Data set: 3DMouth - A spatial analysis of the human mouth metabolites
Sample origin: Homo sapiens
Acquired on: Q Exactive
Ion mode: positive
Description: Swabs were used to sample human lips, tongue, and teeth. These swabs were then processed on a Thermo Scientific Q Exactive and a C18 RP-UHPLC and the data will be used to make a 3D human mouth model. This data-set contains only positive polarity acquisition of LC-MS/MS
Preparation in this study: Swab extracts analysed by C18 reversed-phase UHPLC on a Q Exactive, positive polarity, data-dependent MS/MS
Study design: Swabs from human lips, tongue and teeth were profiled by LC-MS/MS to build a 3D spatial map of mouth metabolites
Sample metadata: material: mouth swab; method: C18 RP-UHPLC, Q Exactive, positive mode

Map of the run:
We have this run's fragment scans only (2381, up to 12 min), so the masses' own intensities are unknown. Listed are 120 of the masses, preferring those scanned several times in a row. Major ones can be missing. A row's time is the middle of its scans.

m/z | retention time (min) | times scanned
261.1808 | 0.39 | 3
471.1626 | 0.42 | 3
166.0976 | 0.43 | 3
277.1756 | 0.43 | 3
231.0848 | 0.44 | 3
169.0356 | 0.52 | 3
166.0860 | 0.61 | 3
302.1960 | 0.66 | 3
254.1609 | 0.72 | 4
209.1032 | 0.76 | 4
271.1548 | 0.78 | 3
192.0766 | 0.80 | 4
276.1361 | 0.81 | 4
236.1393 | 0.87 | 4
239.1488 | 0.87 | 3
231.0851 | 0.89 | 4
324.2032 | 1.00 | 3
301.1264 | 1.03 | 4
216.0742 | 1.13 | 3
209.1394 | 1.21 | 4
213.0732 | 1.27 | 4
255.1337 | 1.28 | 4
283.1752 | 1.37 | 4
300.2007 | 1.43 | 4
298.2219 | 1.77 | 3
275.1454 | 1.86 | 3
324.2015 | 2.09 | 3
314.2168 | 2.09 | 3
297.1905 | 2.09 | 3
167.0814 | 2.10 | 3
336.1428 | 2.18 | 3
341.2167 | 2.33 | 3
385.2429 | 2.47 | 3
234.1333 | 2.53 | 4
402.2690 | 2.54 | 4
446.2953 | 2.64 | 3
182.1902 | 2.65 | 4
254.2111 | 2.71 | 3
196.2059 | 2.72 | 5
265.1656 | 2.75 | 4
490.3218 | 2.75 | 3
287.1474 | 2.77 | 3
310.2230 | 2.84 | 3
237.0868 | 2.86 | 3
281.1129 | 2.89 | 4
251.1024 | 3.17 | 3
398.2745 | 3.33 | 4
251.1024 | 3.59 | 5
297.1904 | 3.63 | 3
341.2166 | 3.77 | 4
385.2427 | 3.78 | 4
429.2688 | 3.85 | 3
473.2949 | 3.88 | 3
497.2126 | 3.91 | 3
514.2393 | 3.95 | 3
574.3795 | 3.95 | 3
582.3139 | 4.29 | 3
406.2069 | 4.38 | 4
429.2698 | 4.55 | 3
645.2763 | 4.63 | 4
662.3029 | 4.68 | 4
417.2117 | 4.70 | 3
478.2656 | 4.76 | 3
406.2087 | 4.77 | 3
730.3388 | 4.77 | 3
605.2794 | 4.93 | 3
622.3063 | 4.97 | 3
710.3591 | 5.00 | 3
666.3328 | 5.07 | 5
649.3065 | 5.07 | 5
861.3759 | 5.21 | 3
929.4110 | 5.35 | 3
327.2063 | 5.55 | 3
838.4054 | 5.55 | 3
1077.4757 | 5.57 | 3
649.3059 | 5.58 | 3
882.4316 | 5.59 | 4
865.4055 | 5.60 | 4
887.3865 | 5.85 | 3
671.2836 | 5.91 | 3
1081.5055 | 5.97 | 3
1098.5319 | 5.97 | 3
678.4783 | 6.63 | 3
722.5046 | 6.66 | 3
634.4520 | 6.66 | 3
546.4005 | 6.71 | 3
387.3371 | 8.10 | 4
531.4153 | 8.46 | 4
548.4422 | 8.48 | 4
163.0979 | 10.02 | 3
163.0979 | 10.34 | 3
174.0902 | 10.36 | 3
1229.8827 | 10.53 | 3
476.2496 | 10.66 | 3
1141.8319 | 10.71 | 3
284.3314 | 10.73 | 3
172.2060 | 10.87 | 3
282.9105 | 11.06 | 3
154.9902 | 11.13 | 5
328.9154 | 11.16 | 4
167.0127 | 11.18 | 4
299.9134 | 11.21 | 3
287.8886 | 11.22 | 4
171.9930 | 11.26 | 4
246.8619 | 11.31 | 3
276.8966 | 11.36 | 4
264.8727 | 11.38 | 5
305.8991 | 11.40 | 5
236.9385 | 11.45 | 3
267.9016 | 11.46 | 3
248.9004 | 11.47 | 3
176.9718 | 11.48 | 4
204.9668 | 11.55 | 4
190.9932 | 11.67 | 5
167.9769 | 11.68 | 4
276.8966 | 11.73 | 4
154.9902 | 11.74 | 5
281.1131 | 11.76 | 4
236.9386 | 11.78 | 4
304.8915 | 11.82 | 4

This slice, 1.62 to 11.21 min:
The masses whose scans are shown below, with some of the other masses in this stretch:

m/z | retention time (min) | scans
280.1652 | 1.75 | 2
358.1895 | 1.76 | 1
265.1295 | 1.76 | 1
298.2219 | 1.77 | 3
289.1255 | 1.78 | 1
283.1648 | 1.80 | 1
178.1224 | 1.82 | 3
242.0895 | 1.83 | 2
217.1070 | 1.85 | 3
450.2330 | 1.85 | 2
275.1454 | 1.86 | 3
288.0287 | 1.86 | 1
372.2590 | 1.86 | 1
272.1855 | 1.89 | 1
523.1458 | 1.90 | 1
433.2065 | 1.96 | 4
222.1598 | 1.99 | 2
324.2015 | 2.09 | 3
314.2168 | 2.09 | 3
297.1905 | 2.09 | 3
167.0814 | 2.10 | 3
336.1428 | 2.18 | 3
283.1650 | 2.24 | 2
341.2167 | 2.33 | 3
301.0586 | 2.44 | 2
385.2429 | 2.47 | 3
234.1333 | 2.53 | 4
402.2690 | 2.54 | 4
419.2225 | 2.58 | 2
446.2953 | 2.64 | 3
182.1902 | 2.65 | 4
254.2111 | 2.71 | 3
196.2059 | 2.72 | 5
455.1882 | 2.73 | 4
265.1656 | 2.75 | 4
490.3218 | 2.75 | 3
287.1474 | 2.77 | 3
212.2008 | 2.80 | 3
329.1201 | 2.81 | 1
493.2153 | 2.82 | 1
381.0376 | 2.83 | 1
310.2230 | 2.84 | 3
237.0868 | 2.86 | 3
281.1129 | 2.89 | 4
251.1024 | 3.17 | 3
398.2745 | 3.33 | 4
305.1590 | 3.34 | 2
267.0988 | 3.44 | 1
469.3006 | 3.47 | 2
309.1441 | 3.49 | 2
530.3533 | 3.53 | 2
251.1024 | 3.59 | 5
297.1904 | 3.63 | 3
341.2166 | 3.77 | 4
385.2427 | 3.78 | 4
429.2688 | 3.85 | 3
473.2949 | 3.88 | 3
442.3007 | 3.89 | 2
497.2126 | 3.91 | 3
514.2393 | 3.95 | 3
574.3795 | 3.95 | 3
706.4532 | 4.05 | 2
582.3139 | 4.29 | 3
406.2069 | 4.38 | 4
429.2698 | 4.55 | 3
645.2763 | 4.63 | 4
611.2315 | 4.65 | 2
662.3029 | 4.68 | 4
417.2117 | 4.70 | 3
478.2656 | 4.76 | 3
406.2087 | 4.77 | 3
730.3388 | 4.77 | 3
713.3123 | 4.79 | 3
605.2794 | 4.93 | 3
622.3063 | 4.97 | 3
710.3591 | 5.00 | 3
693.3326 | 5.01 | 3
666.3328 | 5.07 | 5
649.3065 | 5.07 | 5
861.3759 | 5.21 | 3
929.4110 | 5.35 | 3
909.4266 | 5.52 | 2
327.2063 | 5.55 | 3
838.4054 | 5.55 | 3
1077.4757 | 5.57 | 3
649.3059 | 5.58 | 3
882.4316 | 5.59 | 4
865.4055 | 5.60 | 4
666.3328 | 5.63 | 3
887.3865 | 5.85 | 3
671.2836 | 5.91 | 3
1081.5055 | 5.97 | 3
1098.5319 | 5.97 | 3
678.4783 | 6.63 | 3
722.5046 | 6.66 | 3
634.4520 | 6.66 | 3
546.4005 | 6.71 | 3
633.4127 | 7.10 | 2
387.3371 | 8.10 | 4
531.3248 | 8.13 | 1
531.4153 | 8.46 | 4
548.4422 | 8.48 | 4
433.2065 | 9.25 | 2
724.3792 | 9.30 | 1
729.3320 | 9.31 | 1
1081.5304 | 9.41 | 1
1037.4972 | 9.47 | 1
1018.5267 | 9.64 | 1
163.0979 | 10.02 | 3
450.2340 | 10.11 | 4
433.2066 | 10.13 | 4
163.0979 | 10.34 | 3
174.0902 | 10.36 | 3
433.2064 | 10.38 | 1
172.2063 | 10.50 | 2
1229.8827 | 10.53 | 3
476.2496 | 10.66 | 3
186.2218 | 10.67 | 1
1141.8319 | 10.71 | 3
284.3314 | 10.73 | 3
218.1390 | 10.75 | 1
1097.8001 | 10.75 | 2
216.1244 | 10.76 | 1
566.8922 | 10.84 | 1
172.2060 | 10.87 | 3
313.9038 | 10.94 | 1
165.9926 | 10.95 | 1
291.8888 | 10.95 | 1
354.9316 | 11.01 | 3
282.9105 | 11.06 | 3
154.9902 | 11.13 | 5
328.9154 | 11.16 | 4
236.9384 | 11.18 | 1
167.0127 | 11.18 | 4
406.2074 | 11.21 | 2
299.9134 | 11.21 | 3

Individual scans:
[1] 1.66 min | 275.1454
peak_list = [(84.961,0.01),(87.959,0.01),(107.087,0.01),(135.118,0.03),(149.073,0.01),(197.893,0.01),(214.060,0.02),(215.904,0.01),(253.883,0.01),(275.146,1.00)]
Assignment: Ion formula C11H24NaO6+; adduct and structure open. Another ion of the same compound would help confirm this.

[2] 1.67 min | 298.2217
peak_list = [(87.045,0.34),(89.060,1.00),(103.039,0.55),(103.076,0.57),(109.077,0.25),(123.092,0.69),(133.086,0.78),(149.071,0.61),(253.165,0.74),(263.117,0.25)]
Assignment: Ion formula probably C13H32NO6+. This scan alone may not settle the call.
Peak assignments:
m/z 253.165 C11H25O6+
m/z 103.076 C5H11O2+
m/z 103.039 C4H7O3+
m/z 89.060 C4H9O2+
m/z 87.045 C4H7O2+

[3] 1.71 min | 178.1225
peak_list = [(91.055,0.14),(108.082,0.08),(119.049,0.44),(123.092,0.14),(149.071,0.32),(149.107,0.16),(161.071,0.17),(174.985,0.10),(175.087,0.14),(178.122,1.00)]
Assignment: Ion formula probably C11H16NO+.

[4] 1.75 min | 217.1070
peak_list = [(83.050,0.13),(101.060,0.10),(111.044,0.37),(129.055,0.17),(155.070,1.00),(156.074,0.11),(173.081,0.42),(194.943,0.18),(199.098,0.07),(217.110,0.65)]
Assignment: Ion formula probably C10H17O5+.
Peak assignments:
m/z 217.110 C10H17O5+ (precursor)
m/z 199.098 C10H15O4+
m/z 129.055 C6H9O3+
m/z 111.044 C6H7O2+
m/z 101.060 C5H9O2+
m/z 83.050 C5H7O+

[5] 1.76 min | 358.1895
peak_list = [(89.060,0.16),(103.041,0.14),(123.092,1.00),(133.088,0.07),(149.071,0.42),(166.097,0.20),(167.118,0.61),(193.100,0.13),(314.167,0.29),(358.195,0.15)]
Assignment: Likely formula C18H23N5O3 ([M+H]+, ion C18H24N5O3+). This scan alone may not settle the call.
Peak assignments:
m/z 193.100 C15H13+
m/z 167.118 C9H15N2O+
m/z 166.097 C8H12N3O+
m/z 149.071 C8H9N2O+
m/z 123.092 C7H11N2+
m/z 103.041 C4H7O3+

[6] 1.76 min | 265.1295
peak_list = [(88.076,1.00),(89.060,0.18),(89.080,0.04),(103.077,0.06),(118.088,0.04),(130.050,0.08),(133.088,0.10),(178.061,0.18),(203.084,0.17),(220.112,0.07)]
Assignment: Likely formula C12H16N4O3 ([M+H]+, ion C12H17N4O3+).
Chance of each structure for C12H16N4O3 [M+H]+:
0.10 NC(=O)Nc1cccc(NC(=O)N2CCOCC2)c1 (in silico)
0.03 NC(=O)Nc1ccc(NC(=O)N2CCOCC2)cc1 (in silico)
0.87 other
Peak assignments:
m/z 203.084 C11H11N2O2+
m/z 178.061 C8H8N3O2+
m/z 130.050 C5H8NO3+
m/z 118.088 C5H12NO2+
m/z 103.077 C5H11O2+
m/z 88.076 C4H10NO+

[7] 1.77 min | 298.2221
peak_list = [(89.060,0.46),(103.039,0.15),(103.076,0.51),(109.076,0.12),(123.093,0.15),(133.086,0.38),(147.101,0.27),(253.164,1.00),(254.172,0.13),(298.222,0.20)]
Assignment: Ion formula probably C13H32NO6+.
Peak assignments:
m/z 298.222 C13H32NO6+ (precursor)
m/z 253.164 C11H25O6+
m/z 147.101 C7H15O3+
m/z 103.076 C5H11O2+
m/z 103.039 C4H7O3+
m/z 89.060 C4H9O2+

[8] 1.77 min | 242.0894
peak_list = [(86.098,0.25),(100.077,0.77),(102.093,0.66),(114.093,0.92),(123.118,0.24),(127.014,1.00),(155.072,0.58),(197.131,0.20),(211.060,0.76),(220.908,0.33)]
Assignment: Ion formula C11H13N3NaO2+; adduct and structure open. Another ion of the same compound would help confirm this.

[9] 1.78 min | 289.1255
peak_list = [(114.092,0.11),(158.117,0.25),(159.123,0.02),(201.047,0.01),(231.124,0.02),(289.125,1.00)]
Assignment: Ion formula C11H22NaO7+; adduct and structure open. Another ion of the same compound would help confirm this.

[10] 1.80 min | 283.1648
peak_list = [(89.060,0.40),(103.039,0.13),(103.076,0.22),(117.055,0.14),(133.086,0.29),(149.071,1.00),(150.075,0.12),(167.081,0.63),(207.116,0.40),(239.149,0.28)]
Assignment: Ion formula probably C14H23N2O4+.
Peak assignments:
m/z 167.081 C8H11N2O2+
m/z 149.071 C8H9N2O+
m/z 117.055 C5H9O3+
m/z 103.076 C5H11O2+
m/z 103.039 C4H7O3+

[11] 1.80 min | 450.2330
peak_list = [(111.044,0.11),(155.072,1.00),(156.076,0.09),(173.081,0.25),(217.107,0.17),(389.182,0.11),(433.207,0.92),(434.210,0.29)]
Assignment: [M+NH4]+ of C20H32O10, probably 1,4,7,14,17,20-hexaoxacyclohexacosane-8,13,21,26-tetrone, O=C1CCCCC(=O)OCCOCCOC(=O)CCCCC(=O)OCCOCCO1. Likely class: Carboxylic acids and derivatives.
Chance of each structure for C20H32O10 [M+NH4]+:
0.74 1,4,7,14,17,20-hexaoxacyclohexacosane-8,13,21,26-tetrone, O=C1CCCCC(=O)OCCOCCOC(=O)CCCCC(=O)OCCOCCO1
0.26 other
Peak assignments:
m/z 433.207 C20H33O10+
m/z 389.182 C18H29O9+
m/z 217.107 C10H17O5+
m/z 111.044 C6H7O2+

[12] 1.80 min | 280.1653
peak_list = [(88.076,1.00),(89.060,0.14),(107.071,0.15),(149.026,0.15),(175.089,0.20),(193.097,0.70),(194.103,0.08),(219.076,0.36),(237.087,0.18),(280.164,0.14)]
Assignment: Ion formula probably C14H22N3O3+.
Peak assignments:
m/z 280.164 C14H22N3O3+ (precursor)
m/z 193.097 C10H13N2O2+
m/z 175.089 C10H11N2O+
m/z 107.071 C4H11O3+
m/z 88.076 C4H10NO+

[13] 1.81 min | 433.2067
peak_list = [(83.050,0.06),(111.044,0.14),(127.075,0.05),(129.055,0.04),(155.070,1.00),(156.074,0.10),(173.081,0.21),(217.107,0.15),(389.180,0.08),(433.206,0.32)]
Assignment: [M+H]+ of C20H32O10; best candidate, uncertain: 1,4,7,14,17,20-hexaoxacyclohexacosane-8,13,21,26-tetrone, O=C1CCCCC(=O)OCCOCCOC(=O)CCCCC(=O)OCCOCCO1. Likely class: Carboxylic acids and derivatives.
Chance of each structure for C20H32O10 [M+H]+:
0.67 1,4,7,14,17,20-hexaoxacyclohexacosane-8,13,21,26-tetrone, O=C1CCCCC(=O)OCCOCCOC(=O)CCCCC(=O)OCCOCCO1
0.33 other
Peak assignments:
m/z 433.206 C20H33O10+ (precursor)
m/z 389.180 C18H29O9+
m/z 217.107 C10H17O5+
m/z 129.055 C6H9O3+
m/z 127.075 C7H11O2+
m/z 111.044 C6H7O2+
m/z 83.050 C5H7O+

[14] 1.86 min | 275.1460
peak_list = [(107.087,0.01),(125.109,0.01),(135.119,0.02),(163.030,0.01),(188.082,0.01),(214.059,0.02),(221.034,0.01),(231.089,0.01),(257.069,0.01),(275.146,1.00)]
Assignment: Ion formula probably C11H24NaO6+. Another ion of the same compound would help confirm this.

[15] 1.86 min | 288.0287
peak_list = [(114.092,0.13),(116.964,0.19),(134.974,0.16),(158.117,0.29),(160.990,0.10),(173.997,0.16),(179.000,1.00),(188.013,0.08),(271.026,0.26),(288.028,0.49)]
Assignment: Probably not a sample metabolite as such: iron adduct ion, FeC10H16O6+.

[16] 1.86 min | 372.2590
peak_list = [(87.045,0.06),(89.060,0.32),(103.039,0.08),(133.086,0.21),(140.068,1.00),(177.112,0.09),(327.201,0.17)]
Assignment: Ion formula C16H38NO8+; adduct and structure open. This scan alone may not settle the call. Much of the strong signal is not assigned to this ion.

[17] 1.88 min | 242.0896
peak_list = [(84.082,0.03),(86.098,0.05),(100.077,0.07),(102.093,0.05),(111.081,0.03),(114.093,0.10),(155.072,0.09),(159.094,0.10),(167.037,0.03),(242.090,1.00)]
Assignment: Ion formula C11H13N3NaO2+; adduct and structure open. Another ion of the same compound would help confirm this.

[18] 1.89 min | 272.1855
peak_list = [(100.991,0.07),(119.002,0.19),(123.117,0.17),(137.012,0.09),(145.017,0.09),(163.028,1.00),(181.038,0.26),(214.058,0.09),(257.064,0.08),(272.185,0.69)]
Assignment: Ion formula probably C14H26NO4+. This scan alone may not settle the call. Much of the strong signal is not assigned to this ion.

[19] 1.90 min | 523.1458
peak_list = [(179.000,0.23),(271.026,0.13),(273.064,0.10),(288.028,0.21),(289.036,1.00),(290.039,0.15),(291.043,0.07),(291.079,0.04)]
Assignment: Formula candidates: C23H28N2O10P+, score 0.10. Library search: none.

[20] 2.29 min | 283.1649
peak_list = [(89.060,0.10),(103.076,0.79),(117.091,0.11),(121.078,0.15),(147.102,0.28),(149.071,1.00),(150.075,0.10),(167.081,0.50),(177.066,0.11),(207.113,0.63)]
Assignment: Ion formula probably C14H23N2O4+. Likely class: Benzene and substituted derivatives.
Peak assignments:
m/z 207.113 C11H15N2O2+
m/z 167.081 C8H11N2O2+
m/z 149.071 C8H9N2O+
m/z 147.102 C7H15O3+
m/z 121.078 C7H9N2+
m/z 117.091 C6H13O2+
m/z 103.076 C5H11O2+

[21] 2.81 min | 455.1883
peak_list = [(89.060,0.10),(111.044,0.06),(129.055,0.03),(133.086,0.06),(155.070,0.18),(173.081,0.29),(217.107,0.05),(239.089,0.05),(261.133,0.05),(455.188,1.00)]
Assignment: Ion formula probably C20H32NaO10+. Another ion of the same compound would help confirm this.
Peak assignments:
m/z 455.188 C20H32NaO10+ (precursor)
m/z 129.055 C6H9O3+
m/z 111.044 C6H7O2+
m/z 89.060 C4H9O2+

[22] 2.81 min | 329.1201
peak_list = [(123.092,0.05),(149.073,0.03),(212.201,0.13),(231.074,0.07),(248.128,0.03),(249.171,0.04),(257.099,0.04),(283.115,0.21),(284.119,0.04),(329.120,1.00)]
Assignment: Precursor loses CH2O2 to 283.115. No confident formula. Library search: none.

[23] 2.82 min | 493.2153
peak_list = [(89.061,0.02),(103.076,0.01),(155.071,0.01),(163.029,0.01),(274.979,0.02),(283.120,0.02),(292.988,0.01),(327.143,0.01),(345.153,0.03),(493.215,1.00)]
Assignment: Likely formula C22H34N2O9 ([M+Na]+, ion C22H34N2NaO9+). Another ion of the same compound would help confirm this.
Peak assignments:
m/z 493.215 C22H34N2NaO9+ (precursor)
m/z 292.988 C10H6NaO9+
m/z 283.120 C14H19O6+
m/z 103.076 C5H11O2+
m/z 89.061 C4H9O2+

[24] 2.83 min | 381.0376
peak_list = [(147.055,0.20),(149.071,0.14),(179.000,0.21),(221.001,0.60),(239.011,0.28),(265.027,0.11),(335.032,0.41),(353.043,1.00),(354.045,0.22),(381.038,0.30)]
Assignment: Likely metal adduct ion.

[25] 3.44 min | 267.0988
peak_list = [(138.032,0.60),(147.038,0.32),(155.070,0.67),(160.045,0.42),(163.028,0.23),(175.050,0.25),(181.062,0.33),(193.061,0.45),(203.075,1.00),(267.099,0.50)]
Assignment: No confident formula. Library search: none.

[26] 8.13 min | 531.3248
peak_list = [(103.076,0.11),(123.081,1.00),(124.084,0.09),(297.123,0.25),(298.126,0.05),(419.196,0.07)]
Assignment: Formula candidates: C30H47N2O4S+, score 0.13. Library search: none.

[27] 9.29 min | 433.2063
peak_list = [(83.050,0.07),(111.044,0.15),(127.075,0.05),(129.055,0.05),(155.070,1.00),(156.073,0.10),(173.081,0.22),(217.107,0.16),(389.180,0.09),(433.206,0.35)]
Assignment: [M+H]+ of C20H32O10; best candidate, uncertain: 1,4,7,14,17,20-hexaoxacyclohexacosane-8,13,21,26-tetrone, O=C1CCCCC(=O)OCCOCCOC(=O)CCCCC(=O)OCCOCCO1. Likely class: Carboxylic acids and derivatives.
Chance of each structure for C20H32O10 [M+H]+:
0.67 1,4,7,14,17,20-hexaoxacyclohexacosane-8,13,21,26-tetrone, O=C1CCCCC(=O)OCCOCCOC(=O)CCCCC(=O)OCCOCCO1
0.33 other
Peak assignments:
m/z 433.206 C20H33O10+ (precursor)
m/z 389.180 C18H29O9+
m/z 217.107 C10H17O5+
m/z 129.055 C6H9O3+
m/z 127.075 C7H11O2+
m/z 111.044 C6H7O2+
m/z 83.050 C5H7O+

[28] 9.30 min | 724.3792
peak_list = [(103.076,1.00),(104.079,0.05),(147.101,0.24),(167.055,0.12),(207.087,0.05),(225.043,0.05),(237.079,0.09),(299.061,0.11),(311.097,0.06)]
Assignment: Formula candidates: C30H62NO16S+, score 0.47. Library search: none.

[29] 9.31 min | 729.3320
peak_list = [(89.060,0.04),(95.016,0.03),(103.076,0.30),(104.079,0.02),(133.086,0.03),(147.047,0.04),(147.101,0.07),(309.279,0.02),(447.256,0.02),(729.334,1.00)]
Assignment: Fragments with one fitting formula: 89.060 C4H9O2+. No confident formula. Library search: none.

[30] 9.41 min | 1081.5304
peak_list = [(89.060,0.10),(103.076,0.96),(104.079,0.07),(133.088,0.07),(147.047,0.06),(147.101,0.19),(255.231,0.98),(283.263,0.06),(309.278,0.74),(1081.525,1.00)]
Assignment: Fragments with one fitting formula: 89.060 C4H9O2+. No confident formula. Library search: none.

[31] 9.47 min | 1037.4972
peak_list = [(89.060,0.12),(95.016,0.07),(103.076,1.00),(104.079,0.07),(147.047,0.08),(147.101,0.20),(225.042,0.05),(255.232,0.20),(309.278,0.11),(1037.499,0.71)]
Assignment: Fragments with one fitting formula: 89.060 C4H9O2+. No confident formula. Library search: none.

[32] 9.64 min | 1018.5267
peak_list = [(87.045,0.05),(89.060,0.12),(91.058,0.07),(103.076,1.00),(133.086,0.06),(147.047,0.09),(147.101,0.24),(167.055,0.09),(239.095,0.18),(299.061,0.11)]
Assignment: Fragments with one fitting formula: 89.060 C4H9O2+, 87.045 C4H7O2+. No confident formula. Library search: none.

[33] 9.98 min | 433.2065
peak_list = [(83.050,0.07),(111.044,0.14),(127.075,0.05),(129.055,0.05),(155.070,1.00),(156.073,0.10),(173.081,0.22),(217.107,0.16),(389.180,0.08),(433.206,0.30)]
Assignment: [M+H]+ of C20H32O10; best candidate, uncertain: 1,4,7,14,17,20-hexaoxacyclohexacosane-8,13,21,26-tetrone, O=C1CCCCC(=O)OCCOCCOC(=O)CCCCC(=O)OCCOCCO1. Likely class: Carboxylic acids and derivatives.
Chance of each structure for C20H32O10 [M+H]+:
0.67 1,4,7,14,17,20-hexaoxacyclohexacosane-8,13,21,26-tetrone, O=C1CCCCC(=O)OCCOCCOC(=O)CCCCC(=O)OCCOCCO1
0.33 other
Peak assignments:
m/z 433.206 C20H33O10+ (precursor)
m/z 389.180 C18H29O9+
m/z 217.107 C10H17O5+
m/z 129.055 C6H9O3+
m/z 127.075 C7H11O2+
m/z 111.044 C6H7O2+
m/z 83.050 C5H7O+

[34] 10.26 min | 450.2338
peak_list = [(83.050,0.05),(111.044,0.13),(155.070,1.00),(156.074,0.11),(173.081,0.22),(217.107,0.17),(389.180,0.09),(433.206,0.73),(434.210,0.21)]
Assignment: [M+NH4]+ of C20H32O10, probably 1,4,7,14,17,20-hexaoxacyclohexacosane-8,13,21,26-tetrone, O=C1CCCCC(=O)OCCOCCOC(=O)CCCCC(=O)OCCOCCO1. Likely class: Carboxylic acids and derivatives.
Chance of each structure for C20H32O10 [M+NH4]+:
0.74 1,4,7,14,17,20-hexaoxacyclohexacosane-8,13,21,26-tetrone, O=C1CCCCC(=O)OCCOCCOC(=O)CCCCC(=O)OCCOCCO1
0.26 other
Peak assignments:
m/z 433.206 C20H33O10+
m/z 389.180 C18H29O9+
m/z 217.107 C10H17O5+
m/z 111.044 C6H7O2+
m/z 83.050 C5H7O+

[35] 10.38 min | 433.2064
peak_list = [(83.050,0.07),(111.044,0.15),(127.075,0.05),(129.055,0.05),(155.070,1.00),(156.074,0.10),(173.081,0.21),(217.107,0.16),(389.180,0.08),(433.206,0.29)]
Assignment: [M+H]+ of C20H32O10; best candidate, uncertain: 1,4,7,14,17,20-hexaoxacyclohexacosane-8,13,21,26-tetrone, O=C1CCCCC(=O)OCCOCCOC(=O)CCCCC(=O)OCCOCCO1. Likely class: Carboxylic acids and derivatives.
Chance of each structure for C20H32O10 [M+H]+:
0.67 1,4,7,14,17,20-hexaoxacyclohexacosane-8,13,21,26-tetrone, O=C1CCCCC(=O)OCCOCCOC(=O)CCCCC(=O)OCCOCCO1
0.33 other
Peak assignments:
m/z 433.206 C20H33O10+ (precursor)
m/z 389.180 C18H29O9+
m/z 217.107 C10H17O5+
m/z 129.055 C6H9O3+
m/z 127.075 C7H11O2+
m/z 111.044 C6H7O2+
m/z 83.050 C5H7O+

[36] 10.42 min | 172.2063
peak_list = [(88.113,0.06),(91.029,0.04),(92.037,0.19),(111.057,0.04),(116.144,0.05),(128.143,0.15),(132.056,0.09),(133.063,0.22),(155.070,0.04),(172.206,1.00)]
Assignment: Ion formula probably C11H26N+. The call may need more than this one scan.

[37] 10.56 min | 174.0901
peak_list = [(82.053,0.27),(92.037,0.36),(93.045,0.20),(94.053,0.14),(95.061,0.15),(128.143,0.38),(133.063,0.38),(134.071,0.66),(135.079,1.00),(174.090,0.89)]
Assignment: Formula candidates: C11H12NO+, score 0.72. The first would be C11H11NO as [M+H]+. If C11H12NO+: assigned ions: 135.079 C9H11O+, 133.063 C9H9O+. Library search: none.

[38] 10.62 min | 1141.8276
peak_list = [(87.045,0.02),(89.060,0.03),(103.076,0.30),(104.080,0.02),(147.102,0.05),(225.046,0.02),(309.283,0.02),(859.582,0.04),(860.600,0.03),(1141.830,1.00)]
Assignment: Fragments with one fitting formula: 89.060 C4H9O2+, 87.045 C4H7O2+. No confident formula. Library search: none.

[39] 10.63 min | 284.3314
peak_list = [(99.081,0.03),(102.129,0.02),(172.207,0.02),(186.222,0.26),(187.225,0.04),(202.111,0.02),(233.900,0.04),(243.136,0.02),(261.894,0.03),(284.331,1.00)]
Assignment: Ion formula probably C19H42N+. This scan alone may not settle the call.
Peak assignments:
m/z 284.331 C19H42N+ (precursor)
m/z 186.222 C12H28N+
m/z 172.207 C11H26N+
m/z 102.129 C6H16N+

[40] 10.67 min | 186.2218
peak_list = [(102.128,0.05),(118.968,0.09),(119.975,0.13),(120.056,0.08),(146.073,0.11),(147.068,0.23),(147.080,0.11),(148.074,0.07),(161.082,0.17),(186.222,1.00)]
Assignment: Ion formula probably C12H28N+. May be an in-source fragment.

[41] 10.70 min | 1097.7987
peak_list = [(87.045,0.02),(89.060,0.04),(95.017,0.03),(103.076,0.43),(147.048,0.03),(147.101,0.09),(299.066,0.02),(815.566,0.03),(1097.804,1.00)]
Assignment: Fragments with one fitting formula: 89.060 C4H9O2+, 87.045 C4H7O2+. No confident formula. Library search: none.

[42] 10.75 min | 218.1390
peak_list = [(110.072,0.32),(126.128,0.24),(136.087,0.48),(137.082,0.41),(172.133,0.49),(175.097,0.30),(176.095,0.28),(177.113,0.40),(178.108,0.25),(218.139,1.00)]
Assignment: Ion formula probably C10H20NO4+.
Peak assignments:
m/z 218.139 C10H20NO4+ (precursor)
m/z 178.108 C7H16NO4+
m/z 177.113 C8H17O4+
m/z 175.097 C8H15O4+
m/z 172.133 C9H18NO2+
m/z 137.082 C5H13O4+
m/z 126.128 C8H16N+

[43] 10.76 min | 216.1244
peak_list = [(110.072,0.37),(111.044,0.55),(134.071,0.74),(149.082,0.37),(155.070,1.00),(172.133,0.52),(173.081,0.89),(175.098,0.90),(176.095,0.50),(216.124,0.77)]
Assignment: Ion formula probably C11H14N5+. Another ion of the same compound would help confirm this.
Peak assignments:
m/z 216.124 C11H14N5+ (precursor)
m/z 176.095 C8H10N5+
m/z 175.098 C9H11N4+
m/z 149.082 C7H9N4+
m/z 134.071 C7H8N3+
m/z 110.072 C5H8N3+

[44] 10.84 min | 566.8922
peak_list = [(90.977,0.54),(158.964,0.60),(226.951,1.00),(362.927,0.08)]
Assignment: Likely salt cluster ion.

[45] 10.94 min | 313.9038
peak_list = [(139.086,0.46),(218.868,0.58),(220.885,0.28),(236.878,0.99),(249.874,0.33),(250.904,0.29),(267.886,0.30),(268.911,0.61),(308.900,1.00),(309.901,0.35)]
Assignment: Likely inorganic or metal-containing ion.

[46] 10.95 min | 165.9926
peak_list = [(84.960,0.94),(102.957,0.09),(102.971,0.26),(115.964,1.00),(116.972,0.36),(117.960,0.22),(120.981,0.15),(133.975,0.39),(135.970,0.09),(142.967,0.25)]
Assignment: Likely inorganic or metal-containing ion.

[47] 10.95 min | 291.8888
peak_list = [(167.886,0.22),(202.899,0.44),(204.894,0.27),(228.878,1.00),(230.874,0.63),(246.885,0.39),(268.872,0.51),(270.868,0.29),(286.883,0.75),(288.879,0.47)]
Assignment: Likely inorganic or metal-containing ion.

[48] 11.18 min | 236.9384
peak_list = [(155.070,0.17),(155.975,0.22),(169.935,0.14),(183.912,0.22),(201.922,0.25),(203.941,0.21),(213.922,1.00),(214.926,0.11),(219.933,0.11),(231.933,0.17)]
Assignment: Likely inorganic or metal-containing ion.

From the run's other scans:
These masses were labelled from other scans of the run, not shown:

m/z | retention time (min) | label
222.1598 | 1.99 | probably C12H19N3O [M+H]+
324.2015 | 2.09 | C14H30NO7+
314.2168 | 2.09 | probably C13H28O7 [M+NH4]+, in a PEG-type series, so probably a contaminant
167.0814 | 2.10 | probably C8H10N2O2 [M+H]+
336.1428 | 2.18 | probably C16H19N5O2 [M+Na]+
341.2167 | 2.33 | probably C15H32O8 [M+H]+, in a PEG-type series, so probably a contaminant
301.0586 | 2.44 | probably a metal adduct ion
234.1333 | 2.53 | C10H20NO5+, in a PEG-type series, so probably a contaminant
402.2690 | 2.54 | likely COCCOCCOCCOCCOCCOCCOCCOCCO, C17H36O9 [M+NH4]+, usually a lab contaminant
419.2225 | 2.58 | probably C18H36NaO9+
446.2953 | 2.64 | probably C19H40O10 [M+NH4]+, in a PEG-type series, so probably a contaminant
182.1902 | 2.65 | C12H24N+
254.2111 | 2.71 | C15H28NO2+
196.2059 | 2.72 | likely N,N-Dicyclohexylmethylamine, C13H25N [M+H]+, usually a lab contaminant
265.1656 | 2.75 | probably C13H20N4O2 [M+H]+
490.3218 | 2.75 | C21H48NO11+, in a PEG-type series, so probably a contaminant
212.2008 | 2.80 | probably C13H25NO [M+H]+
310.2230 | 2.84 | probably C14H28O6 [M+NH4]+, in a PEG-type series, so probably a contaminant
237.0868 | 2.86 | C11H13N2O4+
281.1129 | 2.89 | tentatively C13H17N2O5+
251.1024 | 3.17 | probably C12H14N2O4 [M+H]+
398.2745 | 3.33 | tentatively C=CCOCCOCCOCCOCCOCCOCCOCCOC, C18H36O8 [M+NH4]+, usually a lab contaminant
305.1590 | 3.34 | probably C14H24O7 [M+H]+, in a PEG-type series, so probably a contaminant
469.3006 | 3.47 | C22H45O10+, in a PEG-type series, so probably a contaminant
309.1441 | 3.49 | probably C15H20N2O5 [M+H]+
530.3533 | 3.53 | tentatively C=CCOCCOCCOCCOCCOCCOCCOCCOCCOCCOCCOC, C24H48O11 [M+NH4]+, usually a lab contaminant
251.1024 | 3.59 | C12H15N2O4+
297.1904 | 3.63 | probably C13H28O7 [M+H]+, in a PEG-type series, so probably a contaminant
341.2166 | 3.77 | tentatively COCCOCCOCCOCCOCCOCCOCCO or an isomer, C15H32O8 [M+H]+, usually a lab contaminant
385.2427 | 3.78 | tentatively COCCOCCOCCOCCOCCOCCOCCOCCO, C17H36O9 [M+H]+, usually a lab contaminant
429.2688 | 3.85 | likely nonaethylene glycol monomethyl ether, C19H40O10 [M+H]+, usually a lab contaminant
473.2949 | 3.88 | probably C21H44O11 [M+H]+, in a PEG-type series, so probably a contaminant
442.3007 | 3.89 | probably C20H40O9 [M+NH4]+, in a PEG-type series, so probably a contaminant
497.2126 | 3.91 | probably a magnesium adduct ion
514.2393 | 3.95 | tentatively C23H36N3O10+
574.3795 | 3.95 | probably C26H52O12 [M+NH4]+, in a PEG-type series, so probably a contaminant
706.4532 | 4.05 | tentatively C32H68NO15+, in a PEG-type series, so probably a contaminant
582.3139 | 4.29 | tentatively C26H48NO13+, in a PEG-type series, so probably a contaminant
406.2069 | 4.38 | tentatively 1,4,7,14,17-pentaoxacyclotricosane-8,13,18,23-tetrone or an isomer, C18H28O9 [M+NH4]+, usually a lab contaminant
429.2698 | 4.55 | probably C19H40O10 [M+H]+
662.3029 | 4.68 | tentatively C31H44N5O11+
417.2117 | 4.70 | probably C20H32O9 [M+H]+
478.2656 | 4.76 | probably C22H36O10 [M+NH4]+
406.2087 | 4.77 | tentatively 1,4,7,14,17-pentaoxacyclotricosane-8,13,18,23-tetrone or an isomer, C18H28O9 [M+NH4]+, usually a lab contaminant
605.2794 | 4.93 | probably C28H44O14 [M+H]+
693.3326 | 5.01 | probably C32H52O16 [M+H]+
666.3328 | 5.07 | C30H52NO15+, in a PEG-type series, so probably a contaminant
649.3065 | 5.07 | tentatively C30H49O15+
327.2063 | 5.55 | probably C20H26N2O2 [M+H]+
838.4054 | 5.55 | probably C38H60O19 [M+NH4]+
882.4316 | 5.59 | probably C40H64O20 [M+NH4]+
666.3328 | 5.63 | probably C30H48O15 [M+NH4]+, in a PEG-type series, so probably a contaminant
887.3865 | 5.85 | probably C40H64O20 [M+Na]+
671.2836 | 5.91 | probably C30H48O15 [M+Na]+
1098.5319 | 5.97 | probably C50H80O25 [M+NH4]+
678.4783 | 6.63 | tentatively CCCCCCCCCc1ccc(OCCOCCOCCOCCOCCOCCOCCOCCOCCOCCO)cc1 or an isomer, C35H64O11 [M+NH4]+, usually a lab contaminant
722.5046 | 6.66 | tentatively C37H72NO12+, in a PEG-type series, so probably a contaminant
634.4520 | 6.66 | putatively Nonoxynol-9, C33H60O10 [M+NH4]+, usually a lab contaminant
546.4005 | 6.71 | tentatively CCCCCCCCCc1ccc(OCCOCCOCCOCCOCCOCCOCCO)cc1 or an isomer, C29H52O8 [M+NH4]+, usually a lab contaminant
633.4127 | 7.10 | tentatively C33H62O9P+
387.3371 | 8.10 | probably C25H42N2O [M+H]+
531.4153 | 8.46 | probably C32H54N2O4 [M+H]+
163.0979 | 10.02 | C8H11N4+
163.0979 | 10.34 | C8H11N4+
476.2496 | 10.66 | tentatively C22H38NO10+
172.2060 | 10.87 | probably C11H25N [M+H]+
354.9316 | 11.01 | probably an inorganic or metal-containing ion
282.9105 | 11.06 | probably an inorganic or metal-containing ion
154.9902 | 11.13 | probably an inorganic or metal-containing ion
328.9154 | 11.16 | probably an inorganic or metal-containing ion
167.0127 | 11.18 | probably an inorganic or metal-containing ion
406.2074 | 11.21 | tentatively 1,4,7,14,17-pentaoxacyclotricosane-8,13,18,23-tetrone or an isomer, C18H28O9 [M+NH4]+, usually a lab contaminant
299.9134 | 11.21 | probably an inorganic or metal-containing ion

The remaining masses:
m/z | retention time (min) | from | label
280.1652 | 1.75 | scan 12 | tentatively C14H22N3O3+
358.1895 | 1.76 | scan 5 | probably C18H23N5O3 [M+H]+
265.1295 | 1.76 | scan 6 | probably C12H16N4O3 [M+H]+
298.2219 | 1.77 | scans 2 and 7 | tentatively C13H32NO6+, in a PEG-type series, so probably a contaminant
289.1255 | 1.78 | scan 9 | probably C11H22NaO7+
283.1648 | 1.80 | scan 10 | tentatively C14H23N2O4+
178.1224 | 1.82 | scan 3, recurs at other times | tentatively C11H16NO+ (perhaps background, or a peak's tail)
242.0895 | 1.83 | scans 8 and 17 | probably C11H13N3NaO2+
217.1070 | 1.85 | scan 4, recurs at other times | tentatively C10H17O5+ (perhaps background, or a peak's tail)
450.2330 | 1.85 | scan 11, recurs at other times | likely 1,4,7,14,17,20-hexaoxacyclohexacosane-8,13,21,26-tetrone, C20H32O10 [M+NH4]+, usually a lab contaminant (perhaps background, or a peak's tail)
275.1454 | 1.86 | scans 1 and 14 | probably C11H24NaO6+
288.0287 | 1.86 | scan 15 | probably an iron adduct ion
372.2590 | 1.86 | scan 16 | probably C16H38NO8+ (the spectrum may be mixed)
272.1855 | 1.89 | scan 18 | tentatively C14H26NO4+ (the spectrum may be mixed)
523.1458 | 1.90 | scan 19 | not assigned
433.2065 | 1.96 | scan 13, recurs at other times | tentatively 1,4,7,14,17,20-hexaoxacyclohexacosane-8,13,21,26-tetrone, C20H32O10 [M+H]+, usually a lab contaminant (perhaps background, or a peak's tail)
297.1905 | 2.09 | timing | probably [M+H]+ of the molecule that gives 314.2168 (C13H28O7), in a PEG-type series, so probably a contaminant
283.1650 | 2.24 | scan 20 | tentatively C14H23N2O4+
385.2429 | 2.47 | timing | probably [M+H]+ of the molecule that gives 402.2690 (likely COCCOCCOCCOCCOCCOCCOCCOCCO), usually a lab contaminant
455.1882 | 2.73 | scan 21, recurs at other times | tentatively C20H32NaO10+ (perhaps background, or a peak's tail)
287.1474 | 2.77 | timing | probably [M+Na]+ of the molecule that gives 265.1656 (C13H20N4O2)
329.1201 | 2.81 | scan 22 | not assigned
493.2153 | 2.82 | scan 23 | probably C22H34N2O9 [M+Na]+
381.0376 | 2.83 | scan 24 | probably a metal adduct ion
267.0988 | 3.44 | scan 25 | not assigned
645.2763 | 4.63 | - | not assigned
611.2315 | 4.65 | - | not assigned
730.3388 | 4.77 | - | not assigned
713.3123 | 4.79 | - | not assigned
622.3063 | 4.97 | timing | probably [M+NH4]+ of the molecule that gives 605.2794 (C28H44O14)
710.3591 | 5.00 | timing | probably [M+NH4]+ of the molecule that gives 693.3326 (C32H52O16)
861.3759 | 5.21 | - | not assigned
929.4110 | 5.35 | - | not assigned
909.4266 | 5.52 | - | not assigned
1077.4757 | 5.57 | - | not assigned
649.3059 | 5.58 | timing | probably [M+H]+ of the molecule that gives 666.3328 (C30H48O15), in a PEG-type series, so probably a contaminant
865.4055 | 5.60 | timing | probably [M+H]+ of the molecule that gives 882.4316 (C40H64O20)
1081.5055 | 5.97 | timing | probably [M+H]+ of the molecule that gives 1098.5319 (C50H80O25)
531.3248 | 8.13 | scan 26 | not assigned
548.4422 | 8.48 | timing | probably [M+NH4]+ of the molecule that gives 531.4153 (C32H54N2O4)
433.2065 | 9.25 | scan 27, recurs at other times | tentatively 1,4,7,14,17,20-hexaoxacyclohexacosane-8,13,21,26-tetrone, C20H32O10 [M+H]+, usually a lab contaminant (perhaps background, or a peak's tail)
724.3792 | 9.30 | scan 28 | not assigned
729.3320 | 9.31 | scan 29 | not assigned
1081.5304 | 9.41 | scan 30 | not assigned
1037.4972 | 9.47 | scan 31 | not assigned
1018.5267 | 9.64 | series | likely an ethoxylated polymer, one of a series 44.026 Da apart in neutral mass
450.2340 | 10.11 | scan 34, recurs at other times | likely 1,4,7,14,17,20-hexaoxacyclohexacosane-8,13,21,26-tetrone, C20H32O10 [M+NH4]+, usually a lab contaminant (perhaps background, or a peak's tail)
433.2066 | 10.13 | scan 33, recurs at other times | tentatively 1,4,7,14,17,20-hexaoxacyclohexacosane-8,13,21,26-tetrone, C20H32O10 [M+H]+, usually a lab contaminant (perhaps background, or a peak's tail)
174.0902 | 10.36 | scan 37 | not assigned
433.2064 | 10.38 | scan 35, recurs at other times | tentatively 1,4,7,14,17,20-hexaoxacyclohexacosane-8,13,21,26-tetrone, C20H32O10 [M+H]+, usually a lab contaminant (perhaps background, or a peak's tail)
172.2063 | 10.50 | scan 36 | tentatively C11H26N+
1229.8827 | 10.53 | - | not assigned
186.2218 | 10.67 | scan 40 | tentatively C12H28N+
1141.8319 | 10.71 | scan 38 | not assigned
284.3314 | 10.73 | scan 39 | tentatively C19H42N+
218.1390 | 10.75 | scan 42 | tentatively C10H20NO4+
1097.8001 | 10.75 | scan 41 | not assigned
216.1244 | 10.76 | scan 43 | tentatively C11H14N5+
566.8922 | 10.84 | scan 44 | probably a salt cluster ion
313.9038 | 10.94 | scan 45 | probably an inorganic or metal-containing ion
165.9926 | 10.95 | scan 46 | probably an inorganic or metal-containing ion
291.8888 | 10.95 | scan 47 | probably an inorganic or metal-containing ion
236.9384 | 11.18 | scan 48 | probably an inorganic or metal-containing ion

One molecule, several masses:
- At 2.09 min, 2 masses probably come from one molecule, C13H28O7, in a PEG-type series, so probably a contaminant: 314.2168 [M+NH4]+ and 297.1905 [M+H]+.
- At 2.54 min, 2 masses probably come from one molecule, likely COCCOCCOCCOCCOCCOCCOCCOCCO (C17H36O9), usually a lab contaminant: 402.2690 [M+NH4]+ and 385.2429 [M+H]+.
- At 2.75 min, 2 masses probably come from one molecule, C13H20N4O2: 265.1656 [M+H]+ and 287.1474 [M+Na]+.
- At 4.93 min, 2 masses probably come from one molecule, C28H44O14: 605.2794 [M+H]+ and 622.3063 [M+NH4]+.
- At 5.01 min, 2 masses probably come from one molecule, C32H52O16: 693.3326 [M+H]+ and 710.3591 [M+NH4]+.
- At 5.59 min, 2 masses probably come from one molecule, C40H64O20: 882.4316 [M+NH4]+ and 865.4055 [M+H]+.
- At 5.63 min, 2 masses probably come from one molecule, C30H48O15, in a PEG-type series, so probably a contaminant: 666.3328 [M+NH4]+ and 649.3059 [M+H]+.
- At 5.97 min, 2 masses probably come from one molecule, C50H80O25: 1098.5319 [M+NH4]+ and 1081.5055 [M+H]+.
- At 8.46 min, 2 masses probably come from one molecule, C32H54N2O4: 531.4153 [M+H]+ and 548.4422 [M+NH4]+.